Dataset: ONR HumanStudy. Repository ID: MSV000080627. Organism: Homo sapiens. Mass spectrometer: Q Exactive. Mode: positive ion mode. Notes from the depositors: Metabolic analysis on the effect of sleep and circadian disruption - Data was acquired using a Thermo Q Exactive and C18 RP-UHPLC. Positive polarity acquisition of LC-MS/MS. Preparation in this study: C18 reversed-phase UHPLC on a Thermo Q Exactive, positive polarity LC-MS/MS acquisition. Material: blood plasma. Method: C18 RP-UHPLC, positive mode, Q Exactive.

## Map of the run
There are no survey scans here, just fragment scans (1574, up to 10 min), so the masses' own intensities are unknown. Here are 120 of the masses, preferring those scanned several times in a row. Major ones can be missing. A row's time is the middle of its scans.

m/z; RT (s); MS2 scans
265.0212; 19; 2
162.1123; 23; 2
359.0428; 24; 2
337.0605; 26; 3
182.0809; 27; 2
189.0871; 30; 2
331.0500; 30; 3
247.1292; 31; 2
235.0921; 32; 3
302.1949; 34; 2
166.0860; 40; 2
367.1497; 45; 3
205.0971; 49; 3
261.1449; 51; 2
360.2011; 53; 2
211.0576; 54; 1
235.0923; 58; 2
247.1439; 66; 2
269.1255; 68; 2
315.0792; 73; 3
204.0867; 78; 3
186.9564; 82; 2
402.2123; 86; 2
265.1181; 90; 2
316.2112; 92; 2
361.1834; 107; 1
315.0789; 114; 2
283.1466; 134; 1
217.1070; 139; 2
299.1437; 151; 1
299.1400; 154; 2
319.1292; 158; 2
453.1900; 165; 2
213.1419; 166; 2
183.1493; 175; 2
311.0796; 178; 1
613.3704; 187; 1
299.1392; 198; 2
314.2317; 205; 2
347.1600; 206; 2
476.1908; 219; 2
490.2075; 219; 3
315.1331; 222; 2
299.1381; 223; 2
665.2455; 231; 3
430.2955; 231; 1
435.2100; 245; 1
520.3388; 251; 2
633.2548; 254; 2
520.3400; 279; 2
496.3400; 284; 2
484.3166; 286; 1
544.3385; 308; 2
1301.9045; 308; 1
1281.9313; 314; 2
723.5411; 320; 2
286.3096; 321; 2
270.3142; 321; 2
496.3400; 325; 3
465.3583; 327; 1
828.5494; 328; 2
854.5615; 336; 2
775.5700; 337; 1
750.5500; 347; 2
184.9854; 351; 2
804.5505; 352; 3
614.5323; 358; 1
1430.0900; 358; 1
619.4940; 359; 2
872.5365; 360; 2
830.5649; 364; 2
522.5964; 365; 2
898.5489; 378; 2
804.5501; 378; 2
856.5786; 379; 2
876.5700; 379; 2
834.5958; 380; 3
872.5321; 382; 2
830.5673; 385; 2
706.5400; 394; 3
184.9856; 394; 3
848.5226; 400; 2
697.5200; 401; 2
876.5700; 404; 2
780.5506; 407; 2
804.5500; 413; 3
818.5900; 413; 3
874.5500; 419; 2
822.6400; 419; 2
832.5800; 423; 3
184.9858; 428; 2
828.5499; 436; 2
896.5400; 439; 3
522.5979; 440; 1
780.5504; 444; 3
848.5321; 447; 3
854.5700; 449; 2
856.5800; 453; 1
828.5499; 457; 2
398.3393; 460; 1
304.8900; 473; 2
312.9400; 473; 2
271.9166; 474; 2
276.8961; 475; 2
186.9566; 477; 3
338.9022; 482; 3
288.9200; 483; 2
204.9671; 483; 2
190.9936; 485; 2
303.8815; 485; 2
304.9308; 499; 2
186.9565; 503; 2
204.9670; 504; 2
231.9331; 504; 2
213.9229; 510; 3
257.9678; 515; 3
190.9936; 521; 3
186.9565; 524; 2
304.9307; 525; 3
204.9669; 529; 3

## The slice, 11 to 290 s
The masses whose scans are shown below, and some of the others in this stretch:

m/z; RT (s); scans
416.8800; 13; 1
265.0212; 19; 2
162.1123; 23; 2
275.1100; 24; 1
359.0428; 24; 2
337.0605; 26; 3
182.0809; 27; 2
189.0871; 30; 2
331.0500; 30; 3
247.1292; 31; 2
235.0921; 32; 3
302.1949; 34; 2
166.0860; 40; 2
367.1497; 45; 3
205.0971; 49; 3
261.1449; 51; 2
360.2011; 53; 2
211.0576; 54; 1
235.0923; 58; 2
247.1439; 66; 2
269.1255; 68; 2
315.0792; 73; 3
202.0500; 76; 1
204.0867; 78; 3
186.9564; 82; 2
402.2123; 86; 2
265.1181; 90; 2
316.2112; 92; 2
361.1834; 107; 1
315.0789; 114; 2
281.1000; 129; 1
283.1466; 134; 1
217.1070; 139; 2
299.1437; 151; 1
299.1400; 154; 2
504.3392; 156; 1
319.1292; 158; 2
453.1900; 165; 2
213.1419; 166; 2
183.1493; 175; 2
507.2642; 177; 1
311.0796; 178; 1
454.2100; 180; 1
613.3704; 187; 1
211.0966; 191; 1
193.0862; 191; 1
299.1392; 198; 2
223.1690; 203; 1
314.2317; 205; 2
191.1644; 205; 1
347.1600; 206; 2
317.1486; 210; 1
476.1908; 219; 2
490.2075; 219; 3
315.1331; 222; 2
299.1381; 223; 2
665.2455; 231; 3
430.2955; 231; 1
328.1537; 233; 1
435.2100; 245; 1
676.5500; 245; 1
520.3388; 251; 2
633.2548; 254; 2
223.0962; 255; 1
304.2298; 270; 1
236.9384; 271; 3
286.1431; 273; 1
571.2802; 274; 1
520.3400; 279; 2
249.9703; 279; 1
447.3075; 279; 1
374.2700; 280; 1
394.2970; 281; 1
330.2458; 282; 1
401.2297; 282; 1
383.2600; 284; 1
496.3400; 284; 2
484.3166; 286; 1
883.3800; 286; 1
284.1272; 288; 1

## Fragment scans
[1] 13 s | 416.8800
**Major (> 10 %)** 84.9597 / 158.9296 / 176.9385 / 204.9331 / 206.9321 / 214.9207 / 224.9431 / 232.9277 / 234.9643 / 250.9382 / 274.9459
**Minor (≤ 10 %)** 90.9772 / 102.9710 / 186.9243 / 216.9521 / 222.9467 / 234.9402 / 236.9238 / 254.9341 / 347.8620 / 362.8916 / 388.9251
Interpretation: Likely inorganic or metal-containing ion. Confidence 0.80.

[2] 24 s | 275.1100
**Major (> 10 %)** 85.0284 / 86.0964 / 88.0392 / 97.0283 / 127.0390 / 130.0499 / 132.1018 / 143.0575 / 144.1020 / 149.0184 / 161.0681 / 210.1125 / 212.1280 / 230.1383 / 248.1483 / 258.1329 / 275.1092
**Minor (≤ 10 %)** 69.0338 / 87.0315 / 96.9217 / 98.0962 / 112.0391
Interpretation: Low-mass fragments fit 144.1020 C7H14NO2+, 130.0499 C5H8NO3+, 112.0391 C5H6NO2+, 98.0962 C6H12N+, 88.0392 C3H6NO2+, 86.0964 C5H12N+, 85.0284 C4H5O2+, 69.0338 C4H5O+.

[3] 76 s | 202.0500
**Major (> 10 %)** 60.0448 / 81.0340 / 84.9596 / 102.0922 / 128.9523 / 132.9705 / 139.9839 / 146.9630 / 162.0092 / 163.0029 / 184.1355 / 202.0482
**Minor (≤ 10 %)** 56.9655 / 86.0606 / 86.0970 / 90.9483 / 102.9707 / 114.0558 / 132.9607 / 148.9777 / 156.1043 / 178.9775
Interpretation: Low-mass fragments fit 114.0558 C5H8NO2+, 81.0340 C5H5O+, 60.0448 C2H6NO+.

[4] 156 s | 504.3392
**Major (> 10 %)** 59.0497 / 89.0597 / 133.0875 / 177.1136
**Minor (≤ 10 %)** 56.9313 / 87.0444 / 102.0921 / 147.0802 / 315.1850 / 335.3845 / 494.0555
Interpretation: Ion C22H50NO11+, likely [M+NH4]+ of C22H46O11; structure open. Confidence 0.84. Class: Organooxygen compounds. This scan alone may not settle the call.
Peaks:
- 59.0497 C3H7O+
- 87.0444 C4H7O2+
- 89.0597 C4H9O2+
- 147.0802 C10H11O+

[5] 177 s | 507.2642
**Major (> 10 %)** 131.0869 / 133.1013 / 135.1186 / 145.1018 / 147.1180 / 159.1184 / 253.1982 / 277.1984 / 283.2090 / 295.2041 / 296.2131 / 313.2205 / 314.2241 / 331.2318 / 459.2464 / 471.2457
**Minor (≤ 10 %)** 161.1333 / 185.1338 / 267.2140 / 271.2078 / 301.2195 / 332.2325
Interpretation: Losses from the precursor: C6H8O6 to 331.2318. Low-mass fragments fit 161.1333 C12H17+, 145.1018 C11H13+, 133.1013 C10H13+.

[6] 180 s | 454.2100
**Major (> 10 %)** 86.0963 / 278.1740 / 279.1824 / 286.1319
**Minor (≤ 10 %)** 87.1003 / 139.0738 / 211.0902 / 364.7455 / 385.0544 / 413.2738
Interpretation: Ion C22H32NO9+, likely [M+H]+ of C22H31NO9; structure open. Confidence 0.96. Class: Organooxygen compounds.
Ranked candidates for C22H31NO9 [M+H]+:
- O=C(O)C1OC(Oc2cc(CCCCC(=O)N3CCCCC3)ccc2O)C(O)C(O)C1O (in silico), p=12%
- O=C(O)C1OC(Oc2ccc(CCCCC(=O)N3CCCCC3)cc2O)C(O)C(O)C1O (in silico), p=10%
- other, p=78%
Peaks:
- 86.0963 C5H12N+
- 278.1740 C16H24NO3+
- 279.1824 C16H25NO3+•

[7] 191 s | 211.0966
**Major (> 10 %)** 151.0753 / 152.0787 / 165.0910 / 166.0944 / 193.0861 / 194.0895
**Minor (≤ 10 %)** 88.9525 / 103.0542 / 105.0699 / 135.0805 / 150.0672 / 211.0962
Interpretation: [M+H]+ of C11H14O4; a weak lead is 3-(3,5-dimethoxyphenyl)propanoic acid, COc1cc(CCC(=O)O)cc(OC)c1 or something close to it. Confidence 0.51. Class: Phenylpropanoic acids.
Ranked candidates for C11H14O4 [M+H]+:
- 3-(3,5-dimethoxyphenyl)propanoic acid, COc1cc(CCC(=O)O)cc(OC)c1, p=38%
- other, p=62%
Peaks:
- 105.0699 C8H9+
- 151.0753 C9H11O2+ (C2H4O2 lost)
- 165.0910 C10H13O2+ (CH2O2 lost)
- 193.0861 C11H13O3+ (H2O lost)
- 211.0962 precursor

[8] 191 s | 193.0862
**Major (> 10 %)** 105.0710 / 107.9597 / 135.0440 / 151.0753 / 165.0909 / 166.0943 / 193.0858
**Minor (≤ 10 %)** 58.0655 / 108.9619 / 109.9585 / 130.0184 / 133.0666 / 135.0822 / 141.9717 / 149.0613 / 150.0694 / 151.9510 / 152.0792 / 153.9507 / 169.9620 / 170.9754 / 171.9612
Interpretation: Appears at about the same time as scan 7, and together they fit one molecule, C11H14O4, as [M+H]+ there and [M+H-H2O]+ here. That would make the ion C11H13O3+.
Ranked candidates for C11H12O3 [M+H]+:
- Piperonyl acetone, CC(=O)CCc1ccc2c(c1)OCO2, p=21%
- Helional, CC(C=O)Cc1ccc2c(c1)OCO2, p=13%
- other, p=66%
Peaks:
- 135.0440 C8H7O2+ (C3H6O lost)
- 151.0753 C9H11O2+ (C2H2O lost)
- 165.0909 C10H13O2+ (CO lost)
- 193.0858 precursor

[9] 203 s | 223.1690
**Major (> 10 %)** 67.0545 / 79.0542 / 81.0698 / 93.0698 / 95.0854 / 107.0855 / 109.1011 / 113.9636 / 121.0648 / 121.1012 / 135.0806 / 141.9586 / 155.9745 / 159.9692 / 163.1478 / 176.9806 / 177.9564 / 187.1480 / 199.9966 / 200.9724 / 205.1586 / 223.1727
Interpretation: Ion formula C14H23O2+; adduct and structure open. Confidence 0.97.
Peaks:
- 67.0545 C5H7+
- 79.0542 C6H7+
- 81.0698 C6H9+
- 93.0698 C7H9+
- 95.0854 C7H11+
- 107.0855 C8H11+
- 109.1011 C8H13+
- 121.0648 C8H9O+
- 121.1012 C9H13+
- 135.0806 C9H11O+ (C5H12O lost)
- 163.1478 C12H19+ (C2H4O2 lost)
- 187.1480 C14H19+ (2 H2O lost)
- 205.1586 C14H21O+ (H2O lost)

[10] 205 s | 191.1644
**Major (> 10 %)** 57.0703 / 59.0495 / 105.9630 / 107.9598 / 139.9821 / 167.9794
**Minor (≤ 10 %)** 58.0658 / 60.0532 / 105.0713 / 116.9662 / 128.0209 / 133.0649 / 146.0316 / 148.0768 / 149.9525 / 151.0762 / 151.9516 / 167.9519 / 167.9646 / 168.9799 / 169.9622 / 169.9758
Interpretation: Ion C10H23O3+, likely [M+H]+ of C10H22O3; structure open. Confidence 0.96. Class: Organooxygen compounds.
Ranked candidates for C10H22O3 [M+H]+:
- 1-(1-butoxypropan-2-yloxy)propan-2-ol, CCCCOCC(C)OCC(C)O, p=21%
- 3-(3-butoxypropoxy)propan-1-ol, CCCCOCCCOCCCO (in silico), p=5%
- 2-(2-butoxypropoxy)propan-1-ol, CCCCOC(C)COC(C)CO, p=4%
- other, p=70%
Peaks:
- 57.0703 C4H9+
- 59.0495 C3H7O+

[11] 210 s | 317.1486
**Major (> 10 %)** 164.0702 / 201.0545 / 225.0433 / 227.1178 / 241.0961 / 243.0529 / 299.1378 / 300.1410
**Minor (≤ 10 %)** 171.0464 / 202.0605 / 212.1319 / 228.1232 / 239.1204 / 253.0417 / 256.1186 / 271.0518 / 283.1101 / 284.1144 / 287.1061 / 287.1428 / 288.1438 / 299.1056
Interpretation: Ion C17H21N2O4+, likely [M+H]+ of C17H20N2O4; structure open. Confidence 0.93.
Peaks:
- 164.0702 C9H10NO2+
- 201.0545 C12H9O3+
- 227.1178 C14H15N2O+ (C3H6O3 lost)
- 241.0961 C14H13N2O2+ (C3H8O2 lost)
- 243.0529 C13H9NO4+•
- 299.1378 C17H19N2O3+ (H2O lost)

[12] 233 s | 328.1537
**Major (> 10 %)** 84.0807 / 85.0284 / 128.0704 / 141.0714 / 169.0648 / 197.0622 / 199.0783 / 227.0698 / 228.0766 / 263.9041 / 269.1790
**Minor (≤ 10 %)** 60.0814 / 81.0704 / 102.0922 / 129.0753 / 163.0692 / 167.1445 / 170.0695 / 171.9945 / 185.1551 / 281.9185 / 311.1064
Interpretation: Ion C19H22NO4+, likely [M+H]+ of C19H21NO4; structure open. Confidence 0.95. Class: Benzodioxoles.
Peaks:
- 60.0814 C3H10N+
- 81.0704 C6H9+
- 84.0807 C5H10N+
- 85.0284 C4H5O2+
- 102.0922 C5H12NO+
- 128.0704 C6H10NO2+
- 169.0648 C12H9O+
- 227.0698 C14H11O3+
- 228.0766 C14H12O3+•

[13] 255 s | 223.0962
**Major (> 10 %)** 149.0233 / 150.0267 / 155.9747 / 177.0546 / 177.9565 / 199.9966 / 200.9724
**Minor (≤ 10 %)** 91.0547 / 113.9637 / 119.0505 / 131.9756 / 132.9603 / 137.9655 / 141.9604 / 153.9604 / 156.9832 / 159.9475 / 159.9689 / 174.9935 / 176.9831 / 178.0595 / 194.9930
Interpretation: Ion formula C12H15O4+; adduct and structure open. Confidence 1.00. Class: Benzene and substituted derivatives. May be an in-source fragment.
Peaks:
- 149.0233 C8H5O3+ (C4H10O lost)
- 177.0546 C10H9O3+ (C2H6O lost)

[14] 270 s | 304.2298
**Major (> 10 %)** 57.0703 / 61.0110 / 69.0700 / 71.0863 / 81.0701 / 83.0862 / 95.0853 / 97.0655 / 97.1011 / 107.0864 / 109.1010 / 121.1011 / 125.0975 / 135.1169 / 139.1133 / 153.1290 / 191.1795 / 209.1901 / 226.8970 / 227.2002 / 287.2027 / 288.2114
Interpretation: Ion formula C16H34NO2S+; adduct and structure open. Confidence 0.92.
Peaks:
- 57.0703 C4H9+
- 61.0110 C2H5S+
- 69.0700 C5H9+
- 71.0863 C5H11+
- 81.0701 C6H9+
- 83.0862 C6H11+
- 95.0853 C7H11+
- 97.0655 C6H9O+
- 97.1011 C7H13+
- 107.0864 C8H11+
- 109.1010 C8H13+
- 121.1011 C9H13+
- 135.1169 C10H15+
- 191.1795 C14H23+
- 209.1901 C14H25O+
- 227.2002 C14H27O2+ (C2H7NS lost)
- 287.2027 C16H31O2S+ (NH3 lost)

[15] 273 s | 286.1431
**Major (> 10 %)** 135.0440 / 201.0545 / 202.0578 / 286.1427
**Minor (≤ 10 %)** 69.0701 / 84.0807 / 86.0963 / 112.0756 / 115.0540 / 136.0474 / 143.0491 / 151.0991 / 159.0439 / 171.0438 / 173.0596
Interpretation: [M+H]+ of Piperine (C17H19NO3); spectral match. O=C(C=CC=Cc1ccc2c(c1)OCO2)N1CCCCC1. Belongs to Alkaloids and derivatives.
Peaks:
- 69.0701 C5H9+
- 84.0807 C5H10N+ tetrahydropyridinium (piperidine type)
- 86.0963 C5H12N+ from *N1CCCCC1
- 112.0756 C6H10NO+ from *C(=O)N1CCCCC1
- 115.0540 C9H7+
- 135.0440 C8H7O2+
- 143.0491 C10H7O+
- 159.0439 C10H7O2+
- 171.0438 C11H7O2+
- 173.0596 C11H9O2+ from *C=CC=Cc1ccc2c(c1)OCO2
- 201.0545 C12H9O3+ from *C(=O)C=CC=Cc1ccc2c(c1)OCO2
- 286.1427 precursor

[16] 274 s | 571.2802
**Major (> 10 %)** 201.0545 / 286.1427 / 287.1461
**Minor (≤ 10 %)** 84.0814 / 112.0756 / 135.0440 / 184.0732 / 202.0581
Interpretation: Comes out with scan 15, and together they fit one molecule, C17H19NO3, as [M+H]+ there and [2M+H]+ here. So this ion is probably C34H39N2O6+.
Peaks:
- 135.0440 C8H7O2+
- 201.0545 C12H9O3+
- 286.1427 C17H20NO3+

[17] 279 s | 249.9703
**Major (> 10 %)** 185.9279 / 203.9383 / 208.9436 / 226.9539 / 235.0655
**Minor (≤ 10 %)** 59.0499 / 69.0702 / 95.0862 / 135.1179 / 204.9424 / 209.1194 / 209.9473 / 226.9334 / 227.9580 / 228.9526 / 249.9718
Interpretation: Likely inorganic or metal-containing ion. Confidence 0.80.

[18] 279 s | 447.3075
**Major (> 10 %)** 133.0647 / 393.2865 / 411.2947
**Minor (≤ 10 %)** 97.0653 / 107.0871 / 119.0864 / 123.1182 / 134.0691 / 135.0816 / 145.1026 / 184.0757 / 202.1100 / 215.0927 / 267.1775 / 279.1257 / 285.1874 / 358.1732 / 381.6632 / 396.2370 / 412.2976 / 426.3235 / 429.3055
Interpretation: Ion C27H43O5+, likely [M+H]+ of C27H42O5; structure open. This scan alone may not settle the call. Confidence 0.72.
Ranked candidates for C27H42O5 [M+H]+:
- O=C(O)CCCCCCCCCCCCCCCCC(=O)OCC=Cc1ccc(O)cc1 (in silico), p=11%
- other, p=89%
Peaks:
- 97.0653 C6H9O+
- 119.0864 C9H11+
- 133.0647 C9H9O+

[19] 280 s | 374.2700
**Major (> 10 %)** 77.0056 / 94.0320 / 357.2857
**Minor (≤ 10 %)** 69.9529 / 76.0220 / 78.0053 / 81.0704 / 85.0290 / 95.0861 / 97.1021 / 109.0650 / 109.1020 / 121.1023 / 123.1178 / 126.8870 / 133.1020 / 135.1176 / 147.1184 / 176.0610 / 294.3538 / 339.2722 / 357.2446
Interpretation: Ion formula probably C20H40NO3S+. Confidence 0.66.
Ranked candidates for C20H39NO3S [M+H]+:
- CCCCCCC(O)CC=CCCCCCCCC(=O)NCCSO (in silico), p=14%
- other, p=86%
Peaks:
- 77.0056 C2H5OS+
- 81.0704 C6H9+
- 94.0320 C2H8NOS+
- 109.1020 C8H13+

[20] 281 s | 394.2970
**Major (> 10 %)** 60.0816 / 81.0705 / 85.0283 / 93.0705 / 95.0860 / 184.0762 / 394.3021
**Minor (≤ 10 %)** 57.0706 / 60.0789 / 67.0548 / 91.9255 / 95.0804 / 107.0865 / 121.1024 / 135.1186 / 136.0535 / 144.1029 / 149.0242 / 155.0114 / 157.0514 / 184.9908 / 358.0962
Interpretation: Low-mass fragments fit 95.0860 C7H11+, 93.0705 C7H9+, 85.0283 C4H5O2+, 81.0705 C6H9+, 67.0548 C5H7+, 60.0816 C3H10N+, 57.0706 C4H9+. Ranked ion formulas (unconfirmed): C23H40NO4+, score 0.31; C20H44NO4S+, score 0.09. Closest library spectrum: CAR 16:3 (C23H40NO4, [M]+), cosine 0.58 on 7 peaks; too weak to name it.

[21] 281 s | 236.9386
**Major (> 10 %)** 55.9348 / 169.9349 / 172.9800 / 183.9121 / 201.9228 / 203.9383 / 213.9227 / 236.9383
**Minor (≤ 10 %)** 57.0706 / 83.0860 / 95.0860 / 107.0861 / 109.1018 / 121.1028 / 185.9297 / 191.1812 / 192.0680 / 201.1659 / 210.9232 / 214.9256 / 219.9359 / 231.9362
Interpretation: Likely inorganic or metal-containing ion. Confidence 0.80.

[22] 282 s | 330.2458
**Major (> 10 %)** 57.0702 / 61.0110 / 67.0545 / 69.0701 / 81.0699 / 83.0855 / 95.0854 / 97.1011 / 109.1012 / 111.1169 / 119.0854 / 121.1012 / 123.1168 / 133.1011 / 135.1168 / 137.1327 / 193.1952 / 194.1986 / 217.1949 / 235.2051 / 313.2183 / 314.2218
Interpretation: Formula only (level 4): C18H35NO2S, [M+H]+.
Peaks:
- 57.0702 C4H9+
- 61.0110 C2H5S+
- 67.0545 C5H7+
- 69.0701 C5H9+
- 81.0699 C6H9+
- 83.0855 C6H11+
- 95.0854 C7H11+
- 97.1011 C7H13+
- 109.1012 C8H13+
- 111.1169 C8H15+
- 119.0854 C9H11+
- 121.1012 C9H13+
- 123.1168 C9H15+
- 133.1011 C10H13+
- 135.1168 C10H15+
- 137.1327 C10H17+
- 193.1952 C14H25+
- 217.1949 C16H25+
- 235.2051 C16H27O+
- 313.2183 C18H33O2S+ (NH3 lost)

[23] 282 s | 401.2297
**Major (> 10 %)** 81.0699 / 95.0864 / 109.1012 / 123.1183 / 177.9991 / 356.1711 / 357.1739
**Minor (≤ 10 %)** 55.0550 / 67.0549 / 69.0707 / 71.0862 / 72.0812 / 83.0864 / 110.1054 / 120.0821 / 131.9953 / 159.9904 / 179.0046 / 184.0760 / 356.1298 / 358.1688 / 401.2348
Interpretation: Losses from the precursor: C2H7N to 356.1711. Low-mass fragments fit 109.1012 C8H13+, 95.0864 C7H11+, 83.0864 C6H11+, 81.0699 C6H9+, 69.0707 C5H9+.

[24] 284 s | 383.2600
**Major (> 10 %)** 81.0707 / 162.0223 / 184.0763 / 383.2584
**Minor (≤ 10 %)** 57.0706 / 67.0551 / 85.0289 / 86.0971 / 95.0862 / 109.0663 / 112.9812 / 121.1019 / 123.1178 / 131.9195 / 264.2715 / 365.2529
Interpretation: Low-mass fragments fit 121.1019 C9H13+, 95.0862 C7H11+, 86.0971 C5H12N+, 85.0289 C4H5O2+, 81.0707 C6H9+, 67.0551 C5H7+, 57.0706 C4H9+.

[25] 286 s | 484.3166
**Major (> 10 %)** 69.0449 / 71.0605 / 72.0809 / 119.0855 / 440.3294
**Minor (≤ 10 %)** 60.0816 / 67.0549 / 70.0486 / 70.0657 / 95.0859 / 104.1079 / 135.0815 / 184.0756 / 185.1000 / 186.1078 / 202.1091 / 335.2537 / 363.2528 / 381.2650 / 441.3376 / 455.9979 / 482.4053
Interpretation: Low-mass fragments fit 119.0855 C9H11+, 72.0809 C4H10N+, 71.0605 C3H7N2+, 70.0657 C4H8N+, 69.0449 C3H5N2+, 60.0816 C3H10N+. Ranked ion formulas (unconfirmed): C28H42N3O4+, score 0.18.

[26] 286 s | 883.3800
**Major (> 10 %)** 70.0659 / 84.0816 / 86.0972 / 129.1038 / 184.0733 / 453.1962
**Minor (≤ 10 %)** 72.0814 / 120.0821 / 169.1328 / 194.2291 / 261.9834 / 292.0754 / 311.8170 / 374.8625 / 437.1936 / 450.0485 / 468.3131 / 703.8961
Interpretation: Low-mass fragments fit 86.0972 C5H12N+, 84.0816 C5H10N+, 70.0659 C4H8N+.

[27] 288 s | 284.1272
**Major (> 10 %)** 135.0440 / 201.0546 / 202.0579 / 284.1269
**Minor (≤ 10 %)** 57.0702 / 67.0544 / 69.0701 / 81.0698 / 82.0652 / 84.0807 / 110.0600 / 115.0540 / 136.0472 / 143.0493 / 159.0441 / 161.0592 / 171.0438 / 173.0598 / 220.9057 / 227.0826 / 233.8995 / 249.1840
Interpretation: Ion formula C17H18NO3+; adduct and structure open. Confidence 1.00. Class: Benzodioxoles.
Peaks:
- 110.0600 C6H8NO+
- 115.0540 C9H7+
- 135.0440 C8H7O2+
- 143.0493 C10H7O+
- 171.0438 C11H7O2+
- 173.0598 C11H9O2+
- 201.0546 C12H9O3+ (C5H9N lost)
- 284.1269 precursor

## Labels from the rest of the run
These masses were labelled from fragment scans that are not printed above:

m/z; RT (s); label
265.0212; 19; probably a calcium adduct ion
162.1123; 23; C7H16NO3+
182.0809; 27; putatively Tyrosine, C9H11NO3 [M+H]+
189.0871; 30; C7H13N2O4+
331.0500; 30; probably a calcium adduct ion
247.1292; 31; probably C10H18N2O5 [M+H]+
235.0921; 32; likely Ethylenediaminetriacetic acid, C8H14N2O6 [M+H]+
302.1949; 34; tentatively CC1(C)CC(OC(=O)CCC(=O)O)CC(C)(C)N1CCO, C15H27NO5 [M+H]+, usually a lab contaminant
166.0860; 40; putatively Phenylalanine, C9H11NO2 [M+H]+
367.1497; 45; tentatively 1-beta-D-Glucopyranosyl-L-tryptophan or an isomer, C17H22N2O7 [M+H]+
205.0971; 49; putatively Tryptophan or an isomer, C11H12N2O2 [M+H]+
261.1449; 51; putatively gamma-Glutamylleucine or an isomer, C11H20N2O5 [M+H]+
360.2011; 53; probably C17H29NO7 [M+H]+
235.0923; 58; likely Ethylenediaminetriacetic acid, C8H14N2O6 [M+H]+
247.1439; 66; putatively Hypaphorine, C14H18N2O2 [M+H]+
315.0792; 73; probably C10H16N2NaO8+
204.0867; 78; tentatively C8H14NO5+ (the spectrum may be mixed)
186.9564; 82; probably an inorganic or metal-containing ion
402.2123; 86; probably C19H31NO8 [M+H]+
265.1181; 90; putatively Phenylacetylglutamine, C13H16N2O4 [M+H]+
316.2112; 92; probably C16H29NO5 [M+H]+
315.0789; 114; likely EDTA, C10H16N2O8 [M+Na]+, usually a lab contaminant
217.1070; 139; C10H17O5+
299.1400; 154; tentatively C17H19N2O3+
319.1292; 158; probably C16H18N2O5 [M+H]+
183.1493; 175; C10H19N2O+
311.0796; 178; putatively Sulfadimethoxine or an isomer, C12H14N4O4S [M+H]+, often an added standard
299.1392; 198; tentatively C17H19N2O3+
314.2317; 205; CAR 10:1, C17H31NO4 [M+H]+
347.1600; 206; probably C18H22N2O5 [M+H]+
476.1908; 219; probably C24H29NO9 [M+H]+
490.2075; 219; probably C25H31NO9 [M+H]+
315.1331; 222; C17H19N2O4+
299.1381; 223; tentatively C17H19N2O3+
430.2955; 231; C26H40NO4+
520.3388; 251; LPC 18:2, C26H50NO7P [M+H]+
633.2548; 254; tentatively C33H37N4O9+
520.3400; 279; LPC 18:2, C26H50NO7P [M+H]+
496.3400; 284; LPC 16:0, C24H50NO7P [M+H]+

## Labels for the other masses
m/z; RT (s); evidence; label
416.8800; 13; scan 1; probably an inorganic or metal-containing ion
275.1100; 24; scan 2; unlabelled
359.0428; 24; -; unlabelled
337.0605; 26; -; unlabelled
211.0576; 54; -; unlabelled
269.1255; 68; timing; probably [M+Na]+ of the molecule that gives 247.1439 (putatively Hypaphorine)
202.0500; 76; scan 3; unlabelled
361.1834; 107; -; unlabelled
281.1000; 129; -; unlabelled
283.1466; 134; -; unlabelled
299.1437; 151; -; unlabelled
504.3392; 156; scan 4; probably C22H46O11 [M+NH4]+
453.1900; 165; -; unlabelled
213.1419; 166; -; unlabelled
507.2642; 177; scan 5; unlabelled
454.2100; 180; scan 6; probably C22H31NO9 [M+H]+
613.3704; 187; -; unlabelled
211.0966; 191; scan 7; tentatively 3-(3,5-dimethoxyphenyl)propanoic acid or an isomer, C11H14O4 [M+H]+
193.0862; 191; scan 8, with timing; probably [M+H-H2O]+ of the molecule that gives 211.0966 (tentatively 3-(3,5-dimethoxyphenyl)propanoic acid or an isomer)
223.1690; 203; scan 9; C14H23O2+
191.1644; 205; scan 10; probably C10H22O3 [M+H]+
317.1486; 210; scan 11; probably C17H20N2O4 [M+H]+
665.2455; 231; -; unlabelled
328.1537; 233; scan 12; probably C19H21NO4 [M+H]+
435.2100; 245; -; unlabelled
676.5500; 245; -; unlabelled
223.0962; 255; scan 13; C12H15O4+
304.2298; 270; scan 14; C16H34NO2S+
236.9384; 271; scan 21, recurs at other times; probably an inorganic or metal-containing ion (perhaps background, or a peak's tail)
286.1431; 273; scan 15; putatively Piperine, C17H19NO3 [M+H]+
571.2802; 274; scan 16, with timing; probably [2M+H]+ of the molecule that gives 286.1431 (putatively Piperine)
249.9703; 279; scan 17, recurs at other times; probably an inorganic or metal-containing ion (perhaps background, or a peak's tail)
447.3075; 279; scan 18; probably C27H42O5 [M+H]+
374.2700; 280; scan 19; tentatively C20H40NO3S+
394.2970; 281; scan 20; unlabelled
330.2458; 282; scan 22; probably C18H35NO2S [M+H]+
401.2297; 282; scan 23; unlabelled
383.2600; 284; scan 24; unlabelled
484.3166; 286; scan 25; unlabelled
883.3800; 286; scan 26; unlabelled
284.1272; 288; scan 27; C17H18NO3+

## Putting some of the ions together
- At 66 s, 2 masses probably come from one molecule, putatively Hypaphorine (C14H18N2O2): 247.1439 [M+H]+ and 269.1255 [M+Na]+.
- At 191 s, 2 masses probably come from one molecule, tentatively 3-(3,5-dimethoxyphenyl)propanoic acid or an isomer (C11H14O4): 211.0966 [M+H]+ and 193.0862 [M+H-H2O]+.
- At 273 s, 2 masses probably come from one molecule, putatively Piperine (C17H19NO3): 286.1431 [M+H]+ and 571.2802 [2M+H]+.